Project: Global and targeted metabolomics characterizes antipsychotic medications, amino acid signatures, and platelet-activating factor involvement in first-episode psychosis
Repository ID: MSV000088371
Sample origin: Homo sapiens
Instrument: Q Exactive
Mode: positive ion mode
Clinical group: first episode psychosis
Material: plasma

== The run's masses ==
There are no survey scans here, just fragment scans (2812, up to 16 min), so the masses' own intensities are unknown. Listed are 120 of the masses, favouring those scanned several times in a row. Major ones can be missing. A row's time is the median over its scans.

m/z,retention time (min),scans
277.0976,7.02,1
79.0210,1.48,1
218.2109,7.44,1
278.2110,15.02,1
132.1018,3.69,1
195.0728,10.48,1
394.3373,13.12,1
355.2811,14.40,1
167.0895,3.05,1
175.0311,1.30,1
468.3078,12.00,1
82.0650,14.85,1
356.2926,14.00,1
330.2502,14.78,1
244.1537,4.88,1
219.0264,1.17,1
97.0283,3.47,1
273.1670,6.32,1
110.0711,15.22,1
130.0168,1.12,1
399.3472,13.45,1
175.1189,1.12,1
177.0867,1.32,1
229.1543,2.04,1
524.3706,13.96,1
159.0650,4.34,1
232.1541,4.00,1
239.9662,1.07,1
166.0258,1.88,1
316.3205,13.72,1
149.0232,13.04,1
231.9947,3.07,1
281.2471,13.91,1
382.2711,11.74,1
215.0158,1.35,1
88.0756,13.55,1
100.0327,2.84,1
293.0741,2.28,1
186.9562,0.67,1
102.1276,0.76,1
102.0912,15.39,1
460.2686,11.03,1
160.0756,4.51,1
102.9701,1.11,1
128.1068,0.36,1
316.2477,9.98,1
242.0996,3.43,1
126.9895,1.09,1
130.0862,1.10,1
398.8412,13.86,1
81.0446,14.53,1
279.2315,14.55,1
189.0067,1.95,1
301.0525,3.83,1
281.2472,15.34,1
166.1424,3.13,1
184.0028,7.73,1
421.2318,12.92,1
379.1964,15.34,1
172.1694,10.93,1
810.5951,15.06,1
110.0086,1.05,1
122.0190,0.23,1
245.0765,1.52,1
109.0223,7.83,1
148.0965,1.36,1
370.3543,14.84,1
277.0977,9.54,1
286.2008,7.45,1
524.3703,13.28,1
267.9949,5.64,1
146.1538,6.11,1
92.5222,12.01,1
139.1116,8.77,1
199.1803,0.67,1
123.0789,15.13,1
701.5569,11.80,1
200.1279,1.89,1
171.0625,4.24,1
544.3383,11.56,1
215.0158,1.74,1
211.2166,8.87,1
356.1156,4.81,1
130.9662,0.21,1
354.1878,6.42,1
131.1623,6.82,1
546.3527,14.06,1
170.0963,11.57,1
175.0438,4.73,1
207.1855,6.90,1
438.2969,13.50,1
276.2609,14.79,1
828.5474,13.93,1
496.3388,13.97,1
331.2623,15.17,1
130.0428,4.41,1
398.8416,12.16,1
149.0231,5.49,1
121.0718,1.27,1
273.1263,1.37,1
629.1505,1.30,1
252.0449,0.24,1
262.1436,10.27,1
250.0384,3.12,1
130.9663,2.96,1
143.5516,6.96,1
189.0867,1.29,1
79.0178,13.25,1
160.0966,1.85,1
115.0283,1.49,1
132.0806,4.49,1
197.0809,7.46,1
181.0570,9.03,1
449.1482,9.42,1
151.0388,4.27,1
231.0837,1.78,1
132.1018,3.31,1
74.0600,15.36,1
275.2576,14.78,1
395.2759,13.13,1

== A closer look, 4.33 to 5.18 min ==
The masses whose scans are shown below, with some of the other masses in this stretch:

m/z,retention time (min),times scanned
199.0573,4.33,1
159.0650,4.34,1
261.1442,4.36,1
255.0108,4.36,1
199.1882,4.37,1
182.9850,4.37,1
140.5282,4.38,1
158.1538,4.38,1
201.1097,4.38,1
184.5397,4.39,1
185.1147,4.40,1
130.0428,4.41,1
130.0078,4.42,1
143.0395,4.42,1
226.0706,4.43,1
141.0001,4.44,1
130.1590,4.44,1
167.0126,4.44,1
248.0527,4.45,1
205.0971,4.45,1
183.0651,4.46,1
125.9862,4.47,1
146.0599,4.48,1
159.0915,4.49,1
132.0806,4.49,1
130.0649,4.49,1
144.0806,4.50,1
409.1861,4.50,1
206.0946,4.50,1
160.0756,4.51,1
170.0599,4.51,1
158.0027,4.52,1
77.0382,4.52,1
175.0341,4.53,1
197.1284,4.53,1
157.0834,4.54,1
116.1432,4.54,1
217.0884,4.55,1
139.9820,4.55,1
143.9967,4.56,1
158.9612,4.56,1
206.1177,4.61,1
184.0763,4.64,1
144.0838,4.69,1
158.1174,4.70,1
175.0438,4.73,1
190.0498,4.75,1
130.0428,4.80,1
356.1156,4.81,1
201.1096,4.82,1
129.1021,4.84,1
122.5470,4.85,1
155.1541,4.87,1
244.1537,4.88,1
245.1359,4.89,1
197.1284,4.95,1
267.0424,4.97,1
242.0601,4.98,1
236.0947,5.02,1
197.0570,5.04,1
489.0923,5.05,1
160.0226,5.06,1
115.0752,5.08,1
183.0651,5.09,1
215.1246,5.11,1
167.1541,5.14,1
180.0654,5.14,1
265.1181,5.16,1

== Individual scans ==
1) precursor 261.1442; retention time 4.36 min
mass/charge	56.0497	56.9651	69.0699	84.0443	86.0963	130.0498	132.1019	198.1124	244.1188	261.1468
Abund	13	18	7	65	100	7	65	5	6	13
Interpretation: Neutral formula C11H20N2O5 ([M+H]+); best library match gamma-Glutamylleucine, SMILES N(C(=O)CCC(N)C(=O)O)C(CC(C)C)C(=O)O. Stereochemistry is not determined. (Organic acids and derivatives > Carboxylic acids and derivatives).
Assigned peaks: 261.1468 C11H21N2O5+ (precursor); 244.1188 C11H18NO5+ (NH3 lost); 198.1124 C10H16NO3+ (CH5NO2 lost); 132.1019 C6H14NO2+ (C5H7NO3 lost); 130.0498 C5H8NO3+ (C6H13NO2 lost); 86.0963 C5H12N+ (C6H9NO5 lost); 84.0443 C4H6NO+ (C7H15NO4 lost); 56.0497 C3H6N+

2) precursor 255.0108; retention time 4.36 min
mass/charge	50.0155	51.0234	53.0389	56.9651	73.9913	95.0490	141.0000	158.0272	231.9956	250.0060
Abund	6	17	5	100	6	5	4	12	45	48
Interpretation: By mass alone: 53.0389 C4H5+, 51.0234 C4H3+.

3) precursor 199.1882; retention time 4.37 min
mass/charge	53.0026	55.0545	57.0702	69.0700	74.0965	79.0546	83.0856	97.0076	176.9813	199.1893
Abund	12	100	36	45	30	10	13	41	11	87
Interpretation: By mass alone: 74.0965 C4H12N+.

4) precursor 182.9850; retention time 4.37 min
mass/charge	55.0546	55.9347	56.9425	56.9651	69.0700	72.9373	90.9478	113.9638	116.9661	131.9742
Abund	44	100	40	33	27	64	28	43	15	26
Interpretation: Likely inorganic or metal-containing ion.

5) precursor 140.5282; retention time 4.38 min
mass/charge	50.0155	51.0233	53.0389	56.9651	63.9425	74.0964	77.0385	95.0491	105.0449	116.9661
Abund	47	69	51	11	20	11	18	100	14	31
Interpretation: No confident match or formula.

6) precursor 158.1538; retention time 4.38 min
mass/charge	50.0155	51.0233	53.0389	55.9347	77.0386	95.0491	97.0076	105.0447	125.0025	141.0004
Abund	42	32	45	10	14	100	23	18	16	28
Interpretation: Ion formula probably C9H20NO+. This spectrum alone may not be enough to confirm it. Much of the strong signal is not assigned to this ion.

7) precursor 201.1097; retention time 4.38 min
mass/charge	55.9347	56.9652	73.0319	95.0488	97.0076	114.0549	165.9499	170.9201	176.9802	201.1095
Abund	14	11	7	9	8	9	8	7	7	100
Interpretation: Likely inorganic or metal-containing ion. This scan alone may not settle the call.

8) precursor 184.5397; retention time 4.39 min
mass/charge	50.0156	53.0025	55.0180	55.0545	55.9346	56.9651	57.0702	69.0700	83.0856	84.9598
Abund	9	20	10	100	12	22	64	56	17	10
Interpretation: Not annotated.

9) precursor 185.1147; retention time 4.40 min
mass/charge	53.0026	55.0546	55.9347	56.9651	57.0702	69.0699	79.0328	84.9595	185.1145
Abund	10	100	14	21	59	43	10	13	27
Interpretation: By mass alone: 57.0702 C4H9+. Candidate ion formulas, none certain: C8H18NaO3+ 0.10.

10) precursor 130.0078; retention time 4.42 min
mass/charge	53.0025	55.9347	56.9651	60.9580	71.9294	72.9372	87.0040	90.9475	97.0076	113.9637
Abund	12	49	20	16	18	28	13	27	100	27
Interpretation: Likely inorganic or metal-containing ion.

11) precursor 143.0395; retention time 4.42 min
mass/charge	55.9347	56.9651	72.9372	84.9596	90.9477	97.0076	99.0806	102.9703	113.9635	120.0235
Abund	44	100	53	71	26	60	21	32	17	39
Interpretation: No confident match or formula.

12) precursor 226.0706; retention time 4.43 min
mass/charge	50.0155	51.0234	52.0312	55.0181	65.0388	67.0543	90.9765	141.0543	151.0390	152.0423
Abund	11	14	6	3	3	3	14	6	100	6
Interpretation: The ion is C10H12NO5+. Class: Carboxylic acids and derivatives.
Assigned peaks: 151.0390 C8H7O3+ (C2H5NO2 lost); 141.0543 C7H9O3+ (C3H3NO2 lost); 51.0234 C4H3+ (C6H9NO5 lost); 50.0155 C4H2+•

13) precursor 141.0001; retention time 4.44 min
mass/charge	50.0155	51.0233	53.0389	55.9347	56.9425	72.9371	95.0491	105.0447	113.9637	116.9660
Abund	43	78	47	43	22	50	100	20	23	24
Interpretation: The ion is C6H5O2S+. Possibly formed in the source. Much of the strong signal is not assigned to this ion.

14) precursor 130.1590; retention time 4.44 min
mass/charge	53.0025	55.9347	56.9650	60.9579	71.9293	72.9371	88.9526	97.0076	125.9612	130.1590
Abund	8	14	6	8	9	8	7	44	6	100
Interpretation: Ion formula probably C8H20N+. This spectrum alone may not be enough to confirm it.

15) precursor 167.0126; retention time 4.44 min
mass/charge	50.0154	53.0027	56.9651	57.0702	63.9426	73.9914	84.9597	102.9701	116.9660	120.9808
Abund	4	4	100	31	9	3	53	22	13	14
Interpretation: Likely inorganic or metal-containing ion.

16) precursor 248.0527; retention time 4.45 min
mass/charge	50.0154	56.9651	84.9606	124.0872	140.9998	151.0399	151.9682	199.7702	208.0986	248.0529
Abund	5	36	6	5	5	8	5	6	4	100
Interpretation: The ion is C10H11NNaO5+. This ion alone may not settle the call.

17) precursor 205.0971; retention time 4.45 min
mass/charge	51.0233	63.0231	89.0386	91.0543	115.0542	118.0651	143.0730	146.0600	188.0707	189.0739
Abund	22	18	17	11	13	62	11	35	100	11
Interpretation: C11H12N2O2, [M+H]+: Tryptophan or an isomer (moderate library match). NC(Cc1c[nH]c2ccccc12)C(=O)O.
Assigned peaks: 188.0707 C11H10NO2+ (NH3 lost); 146.0600 C9H8NO+ (C2H5NO lost); 143.0730 C10H9N+•; 118.0651 C8H8N+ (C3H5NO2 lost); 115.0542 C9H7+ (C2H6N2O2 lost); 91.0543 C7H7+ (C4H6N2O2 lost)

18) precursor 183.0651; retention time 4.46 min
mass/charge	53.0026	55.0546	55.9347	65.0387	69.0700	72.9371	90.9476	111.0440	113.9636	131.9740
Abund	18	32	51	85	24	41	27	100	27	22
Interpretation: Ion C9H11O4+, likely [M+H]+ of C9H10O4; structure open.
Possible structures for C9H10O4 [M+H]+ (probability): Ethyl 3,4-dihydroxybenzoate, CCOC(=O)c1ccc(O)c(O)c1: 0.12; 3-Ethoxy-4-hydroxybenzoic acid, CCOc1cc(C(=O)O)ccc1O: 0.10; something else: 0.78
Assigned peaks: 111.0440 C6H7O2+ (C3H4O2 lost); 69.0700 C5H9+ (C4H2O4 lost); 65.0387 C5H5+ (C4H6O4 lost); 55.0546 C4H7+ (C5H4O4 lost); 53.0026 C3HO+ (C6H10O3 lost)

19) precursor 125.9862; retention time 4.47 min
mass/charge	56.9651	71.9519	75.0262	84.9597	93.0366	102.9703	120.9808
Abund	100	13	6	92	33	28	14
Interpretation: Likely inorganic or metal-containing ion.

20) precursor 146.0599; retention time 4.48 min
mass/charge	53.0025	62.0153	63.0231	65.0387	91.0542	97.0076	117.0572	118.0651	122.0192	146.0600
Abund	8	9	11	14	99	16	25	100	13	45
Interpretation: The ion is C9H8NO+. Class: Indoles and derivatives. Possibly formed in the source.
Assigned peaks: 146.0600 C9H8NO+ (precursor); 118.0651 C8H8N+ (CO lost); 117.0572 C8H7N+•; 91.0542 C7H7+ (C2HNO lost); 65.0387 C5H5+ (C4H3NO lost); 63.0231 C5H3+ (C4H5NO lost); 53.0025 C3HO+ (C6H7N lost)

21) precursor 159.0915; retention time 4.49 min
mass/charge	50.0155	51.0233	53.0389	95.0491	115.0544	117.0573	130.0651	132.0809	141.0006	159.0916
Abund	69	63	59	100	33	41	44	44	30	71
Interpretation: The ion is C10H11N2+. This ion alone may not settle the call.
Assigned peaks: 159.0916 C10H11N2+ (precursor); 132.0809 C9H10N+ (HCN lost); 130.0651 C9H8N+ (CH3N lost); 117.0573 C8H7N+•; 115.0544 C9H7+ (CH4N2 lost); 53.0389 C4H5+ (C6H6N2 lost); 51.0233 C4H3+ (C6H8N2 lost); 50.0155 C4H2+•

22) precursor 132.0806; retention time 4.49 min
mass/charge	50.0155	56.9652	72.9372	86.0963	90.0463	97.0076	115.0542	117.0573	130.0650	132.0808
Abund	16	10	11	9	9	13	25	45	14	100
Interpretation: The ion is C9H10N+.
Assigned peaks: 132.0808 C9H10N+ (precursor); 117.0573 C8H7N+•; 115.0542 C9H7+ (NH3 lost); 90.0463 C7H6+•; 50.0155 C4H2+•

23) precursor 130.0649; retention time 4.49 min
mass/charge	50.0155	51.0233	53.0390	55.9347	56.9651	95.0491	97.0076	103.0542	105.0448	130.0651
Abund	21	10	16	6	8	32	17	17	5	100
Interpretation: The ion is C9H8N+.

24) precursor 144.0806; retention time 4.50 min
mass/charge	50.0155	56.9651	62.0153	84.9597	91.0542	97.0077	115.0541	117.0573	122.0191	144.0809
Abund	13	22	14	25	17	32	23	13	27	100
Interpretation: Ion formula probably C10H10N+. Possibly formed in the source.

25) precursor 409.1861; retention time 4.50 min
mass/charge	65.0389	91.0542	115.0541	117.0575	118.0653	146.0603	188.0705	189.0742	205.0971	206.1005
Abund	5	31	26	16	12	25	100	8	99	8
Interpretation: Appears at about the same time as scan 17, and the two masses fit one molecule, C11H12N2O2, as [M+H]+ there and [2M+H]+ here. So this ion is probably C22H25N4O4+.
Assigned peaks: 205.0971 C11H13N2O2+; 188.0705 C11H10NO2+; 146.0603 C9H8NO+; 118.0653 C8H8N+; 117.0575 C8H7N+•; 115.0541 C9H7+; 91.0542 C7H7+; 65.0389 C5H5+

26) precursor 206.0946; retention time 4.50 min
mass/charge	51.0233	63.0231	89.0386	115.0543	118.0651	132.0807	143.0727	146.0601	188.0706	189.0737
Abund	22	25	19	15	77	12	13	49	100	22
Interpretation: By mass alone: 132.0807 C9H10N+, 118.0651 C8H8N+, 115.0543 C9H7+, 89.0386 C7H5+, 63.0231 C5H3+, 51.0233 C4H3+.

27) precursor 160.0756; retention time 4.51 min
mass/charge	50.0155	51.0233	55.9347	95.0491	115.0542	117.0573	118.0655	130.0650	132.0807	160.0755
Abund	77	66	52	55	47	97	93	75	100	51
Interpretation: Ion C10H10NO+, likely [M+H]+ of C10H9NO; structure open.
Possible structures for C10H9NO [M+H]+ (probability): Indole-3-acetaldehyde, O=CCc1c[nH]c2ccccc12: 0.13; something else: 0.87
Assigned peaks: 160.0755 C10H10NO+ (precursor); 132.0807 C9H10N+ (CO lost); 130.0650 C9H8N+ (CH2O lost); 118.0655 C8H8N+ (C2H2O lost); 117.0573 C8H7N+•; 115.0542 C9H7+ (CH3NO lost); 95.0491 C6H7O+ (C4H3N lost); 51.0233 C4H3+ (C6H7NO lost); 50.0155 C4H2+•

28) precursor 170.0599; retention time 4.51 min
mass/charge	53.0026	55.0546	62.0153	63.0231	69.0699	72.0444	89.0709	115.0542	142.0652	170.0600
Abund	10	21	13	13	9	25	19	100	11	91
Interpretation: The ion is C11H8NO+.
Possible structures for C11H9NO2 [M+H-H2O]+ (probability): 3-amino-2-naphthoic acid, Nc1cc2ccccc2cc1C(=O)O: 0.07; Indoleacrylic acid, O=C(O)C=Cc1c[nH]c2ccccc12: 0.03; something else: 0.90
Assigned peaks: 170.0600 C11H8NO+ (precursor); 142.0652 C10H8N+ (CO lost); 115.0542 C9H7+ (C2HNO lost); 63.0231 C5H3+ (C6H5NO lost); 53.0026 C3HO+ (C8H7N lost)

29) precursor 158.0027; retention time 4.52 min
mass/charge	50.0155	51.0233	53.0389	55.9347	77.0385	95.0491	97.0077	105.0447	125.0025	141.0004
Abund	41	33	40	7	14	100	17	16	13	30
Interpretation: By mass alone: 53.0389 C4H5+, 51.0233 C4H3+.

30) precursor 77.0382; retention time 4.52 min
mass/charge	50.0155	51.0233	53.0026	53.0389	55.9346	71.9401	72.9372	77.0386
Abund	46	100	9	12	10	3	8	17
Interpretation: [M+H-H2O]+ of C6H6O; best candidate, uncertain: Phenol, Oc1ccccc1.
Possible structures for C6H6O [M+H-H2O]+ (probability): Phenol, Oc1ccccc1: 0.68; something else: 0.32
Assigned peaks: 77.0386 C6H5+ (precursor); 51.0233 C4H3+ (C2H2 lost); 50.0155 C4H2+•

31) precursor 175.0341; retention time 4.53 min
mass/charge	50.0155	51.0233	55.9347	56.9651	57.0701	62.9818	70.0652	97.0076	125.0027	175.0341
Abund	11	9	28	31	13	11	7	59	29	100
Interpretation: Unknown.

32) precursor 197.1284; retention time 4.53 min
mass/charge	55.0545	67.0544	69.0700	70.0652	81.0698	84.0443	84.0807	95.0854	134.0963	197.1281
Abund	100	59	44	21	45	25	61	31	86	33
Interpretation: The ion is C10H17N2O2+.
Possible structures for C10H16N2O2 [M+H]+ (probability): alpha-Amino-1H-pyrrole-1-hexanoic acid, NC(CCCCn1cccc1)C(=O)O: 0.06; Amyclenomycin, NC1C=CC(CCC(N)C(=O)O)C=C1: 0.04; something else: 0.90
Assigned peaks: 197.1281 C10H17N2O2+ (precursor); 134.0963 C9H12N+ (CH5NO2 lost); 95.0854 C7H11+ (C3H6N2O2 lost); 84.0807 C5H10N+ (C5H7NO2 lost); 84.0443 C4H6NO+ (C6H11NO lost); 81.0698 C6H9+ (C4H8N2O2 lost); 70.0652 C4H8N+ (C6H9NO2 lost); 69.0700 C5H9+ (C5H8N2O2 lost); 67.0544 C5H7+ (C5H10N2O2 lost); 55.0545 C4H7+ (C6H10N2O2 lost)

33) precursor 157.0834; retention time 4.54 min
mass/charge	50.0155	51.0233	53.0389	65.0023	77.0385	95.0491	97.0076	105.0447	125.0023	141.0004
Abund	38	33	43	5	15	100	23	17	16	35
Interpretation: Ion formula probably C6H14NaO3+. This spectrum alone may not be enough to confirm it.

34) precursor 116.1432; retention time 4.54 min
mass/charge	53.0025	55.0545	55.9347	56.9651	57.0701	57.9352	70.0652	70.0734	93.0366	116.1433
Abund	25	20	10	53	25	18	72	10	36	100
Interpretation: Losses from the precursor: C3H9N to 57.0701. By mass alone: 57.0701 C4H9+.

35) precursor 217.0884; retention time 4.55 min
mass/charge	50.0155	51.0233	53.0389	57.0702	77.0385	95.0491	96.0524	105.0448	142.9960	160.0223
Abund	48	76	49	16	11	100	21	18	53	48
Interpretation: By mass alone: 95.0491 C6H7O+, 57.0702 C4H9+, 53.0389 C4H5+, 51.0233 C4H3+.

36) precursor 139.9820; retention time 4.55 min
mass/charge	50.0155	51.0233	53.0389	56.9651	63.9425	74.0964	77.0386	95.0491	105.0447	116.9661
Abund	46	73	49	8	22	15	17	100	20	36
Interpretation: Unassigned.

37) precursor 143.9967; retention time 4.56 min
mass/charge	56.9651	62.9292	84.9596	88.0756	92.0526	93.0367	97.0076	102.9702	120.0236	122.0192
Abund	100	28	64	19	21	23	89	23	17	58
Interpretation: No confident match or formula.

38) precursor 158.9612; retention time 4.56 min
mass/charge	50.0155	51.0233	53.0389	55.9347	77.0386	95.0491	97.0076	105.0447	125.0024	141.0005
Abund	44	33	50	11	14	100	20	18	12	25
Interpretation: Probably not a sample metabolite as such: iron adduct ion, FeC3H5NO3+. This scan alone may not settle the call.

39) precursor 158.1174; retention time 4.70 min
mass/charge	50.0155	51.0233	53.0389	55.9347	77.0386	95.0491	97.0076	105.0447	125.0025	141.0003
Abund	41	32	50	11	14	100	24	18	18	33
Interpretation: The ion is C8H16NO2+.
Assigned peaks: 95.0491 C6H7O+; 77.0386 C6H5+; 53.0389 C4H5+ (C4H11NO2 lost); 51.0233 C4H3+; 50.0155 C4H2+•

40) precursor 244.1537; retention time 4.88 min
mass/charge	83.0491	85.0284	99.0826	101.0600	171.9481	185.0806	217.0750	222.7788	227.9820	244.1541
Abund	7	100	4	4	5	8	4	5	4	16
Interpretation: The ion is C12H22NO4+. Class: Fatty Acyls.
Assigned peaks: 244.1541 C12H22NO4+ (precursor); 185.0806 C9H13O4+ (C3H9N lost); 101.0600 C5H9O2+ (C7H13NO2 lost); 85.0284 C4H5O2+ (C8H17NO2 lost); 83.0491 C5H7O+ (C7H15NO3 lost)

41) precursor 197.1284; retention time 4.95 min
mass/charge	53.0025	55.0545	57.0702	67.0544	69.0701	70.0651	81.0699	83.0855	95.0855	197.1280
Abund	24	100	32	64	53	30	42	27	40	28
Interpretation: The ion is C10H17N2O2+.
Assigned peaks: 197.1280 C10H17N2O2+ (precursor); 95.0855 C7H11+ (C3H6N2O2 lost); 83.0855 C6H11+ (C4H6N2O2 lost); 81.0699 C6H9+ (C4H8N2O2 lost); 70.0651 C4H8N+ (C6H9NO2 lost); 69.0701 C5H9+ (C5H8N2O2 lost); 67.0544 C5H7+ (C5H10N2O2 lost); 57.0702 C4H9+ (C6H8N2O2 lost); 55.0545 C4H7+ (C6H10N2O2 lost); 53.0025 C3HO+ (C7H16N2O lost)

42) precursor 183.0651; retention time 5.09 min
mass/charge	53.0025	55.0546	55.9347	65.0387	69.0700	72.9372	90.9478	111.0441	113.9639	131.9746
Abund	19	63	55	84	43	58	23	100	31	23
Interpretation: Ion C9H11O4+, likely [M+H]+ of C9H10O4; structure open.
Possible structures for C9H10O4 [M+H]+ (probability): Ethyl 3,4-dihydroxybenzoate, CCOC(=O)c1ccc(O)c(O)c1: 0.12; 3-Ethoxy-4-hydroxybenzoic acid, CCOc1cc(C(=O)O)ccc1O: 0.10; something else: 0.78
Assigned peaks: 111.0441 C6H7O2+ (C3H4O2 lost); 69.0700 C5H9+ (C4H2O4 lost); 65.0387 C5H5+ (C4H6O4 lost); 55.0546 C4H7+ (C5H4O4 lost); 53.0025 C3HO+ (C6H10O3 lost)

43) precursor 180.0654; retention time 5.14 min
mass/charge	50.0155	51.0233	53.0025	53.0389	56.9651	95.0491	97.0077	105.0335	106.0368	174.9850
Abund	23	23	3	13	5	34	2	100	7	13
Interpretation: The ion is C9H10NO3+. Class: Benzene and substituted derivatives.
Assigned peaks: 105.0335 C7H5O+ (C2H5NO2 lost); 95.0491 C6H7O+ (C3H3NO2 lost); 53.0389 C4H5+ (C5H5NO3 lost); 51.0233 C4H3+ (C5H7NO3 lost); 50.0155 C4H2+•

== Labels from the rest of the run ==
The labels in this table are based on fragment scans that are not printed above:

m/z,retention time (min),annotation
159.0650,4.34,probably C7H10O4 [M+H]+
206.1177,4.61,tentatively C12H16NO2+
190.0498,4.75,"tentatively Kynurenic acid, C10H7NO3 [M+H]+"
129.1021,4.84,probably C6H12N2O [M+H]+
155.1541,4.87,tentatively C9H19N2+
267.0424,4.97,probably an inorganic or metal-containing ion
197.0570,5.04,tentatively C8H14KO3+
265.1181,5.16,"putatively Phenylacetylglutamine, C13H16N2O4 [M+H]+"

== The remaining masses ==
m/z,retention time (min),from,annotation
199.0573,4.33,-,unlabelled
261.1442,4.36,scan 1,"putatively gamma-Glutamylleucine or an isomer, C11H20N2O5 [M+H]+"
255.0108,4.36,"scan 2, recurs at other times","unlabelled (perhaps background, or a peak's tail)"
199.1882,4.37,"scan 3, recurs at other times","unlabelled (perhaps background, or a peak's tail)"
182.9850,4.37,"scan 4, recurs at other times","probably an inorganic or metal-containing ion (perhaps background, or a peak's tail)"
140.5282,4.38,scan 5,unlabelled
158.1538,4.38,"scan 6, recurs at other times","tentatively C9H20NO+ (the spectrum may be mixed) (perhaps background, or a peak's tail)"
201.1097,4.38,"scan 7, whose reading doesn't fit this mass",unlabelled
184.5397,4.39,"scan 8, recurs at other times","unlabelled (perhaps background, or a peak's tail)"
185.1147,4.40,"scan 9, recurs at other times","unlabelled (perhaps background, or a peak's tail)"
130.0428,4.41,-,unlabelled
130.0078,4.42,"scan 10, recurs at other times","probably an inorganic or metal-containing ion (perhaps background, or a peak's tail)"
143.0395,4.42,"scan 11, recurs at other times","unlabelled (perhaps background, or a peak's tail)"
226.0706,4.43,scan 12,C10H12NO5+
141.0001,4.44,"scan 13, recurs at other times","probably C6H5O2S+ (the spectrum may be mixed) (perhaps background, or a peak's tail)"
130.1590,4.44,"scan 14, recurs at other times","tentatively C8H20N+ (perhaps background, or a peak's tail)"
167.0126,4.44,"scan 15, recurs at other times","probably an inorganic or metal-containing ion (perhaps background, or a peak's tail)"
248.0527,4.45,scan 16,probably C10H11NNaO5+
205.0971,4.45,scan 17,"tentatively Tryptophan or an isomer, C11H12N2O2 [M+H]+"
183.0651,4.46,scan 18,probably C9H10O4 [M+H]+
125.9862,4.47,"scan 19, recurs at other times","probably an inorganic or metal-containing ion (perhaps background, or a peak's tail)"
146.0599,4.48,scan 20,C9H8NO+
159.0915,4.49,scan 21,probably C10H11N2+
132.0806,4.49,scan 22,C9H10N+
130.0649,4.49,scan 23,probably C9H8N+
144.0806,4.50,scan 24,tentatively C10H10N+
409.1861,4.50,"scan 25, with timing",probably [2M+H]+ of the molecule that gives 205.0971 (tentatively Tryptophan or an isomer)
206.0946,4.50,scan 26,unlabelled
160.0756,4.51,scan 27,probably C10H9NO [M+H]+
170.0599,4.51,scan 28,C11H8NO+
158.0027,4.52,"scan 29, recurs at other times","unlabelled (perhaps background, or a peak's tail)"
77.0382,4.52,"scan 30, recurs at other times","tentatively Phenol, C6H6O [M+H-H2O]+ (perhaps background, or a peak's tail)"
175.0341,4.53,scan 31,unlabelled
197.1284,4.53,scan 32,C10H17N2O2+
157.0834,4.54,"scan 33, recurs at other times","tentatively C6H14NaO3+ (perhaps background, or a peak's tail)"
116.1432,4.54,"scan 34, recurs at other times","unlabelled (perhaps background, or a peak's tail)"
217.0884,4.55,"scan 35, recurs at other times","unlabelled (perhaps background, or a peak's tail)"
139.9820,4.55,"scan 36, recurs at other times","unlabelled (perhaps background, or a peak's tail)"
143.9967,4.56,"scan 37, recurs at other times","unlabelled (perhaps background, or a peak's tail)"
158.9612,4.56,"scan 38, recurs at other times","probably an iron adduct ion (perhaps background, or a peak's tail)"
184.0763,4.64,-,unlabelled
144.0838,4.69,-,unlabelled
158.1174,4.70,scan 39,C8H16NO2+
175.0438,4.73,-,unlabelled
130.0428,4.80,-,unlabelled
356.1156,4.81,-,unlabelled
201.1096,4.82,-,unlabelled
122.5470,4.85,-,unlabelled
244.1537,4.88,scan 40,C12H22NO4+
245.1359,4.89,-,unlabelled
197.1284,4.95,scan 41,C10H17N2O2+
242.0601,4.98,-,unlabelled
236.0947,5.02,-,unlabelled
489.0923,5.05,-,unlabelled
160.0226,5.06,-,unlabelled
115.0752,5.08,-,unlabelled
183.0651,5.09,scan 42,probably C9H10O4 [M+H]+
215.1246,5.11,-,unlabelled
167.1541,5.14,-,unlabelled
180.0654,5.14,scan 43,C9H10NO3+

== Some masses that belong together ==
- At 4.45 min, 2 masses probably come from one molecule, tentatively Tryptophan or an isomer (C11H12N2O2): 205.0971 [M+H]+ and 409.1861 [2M+H]+.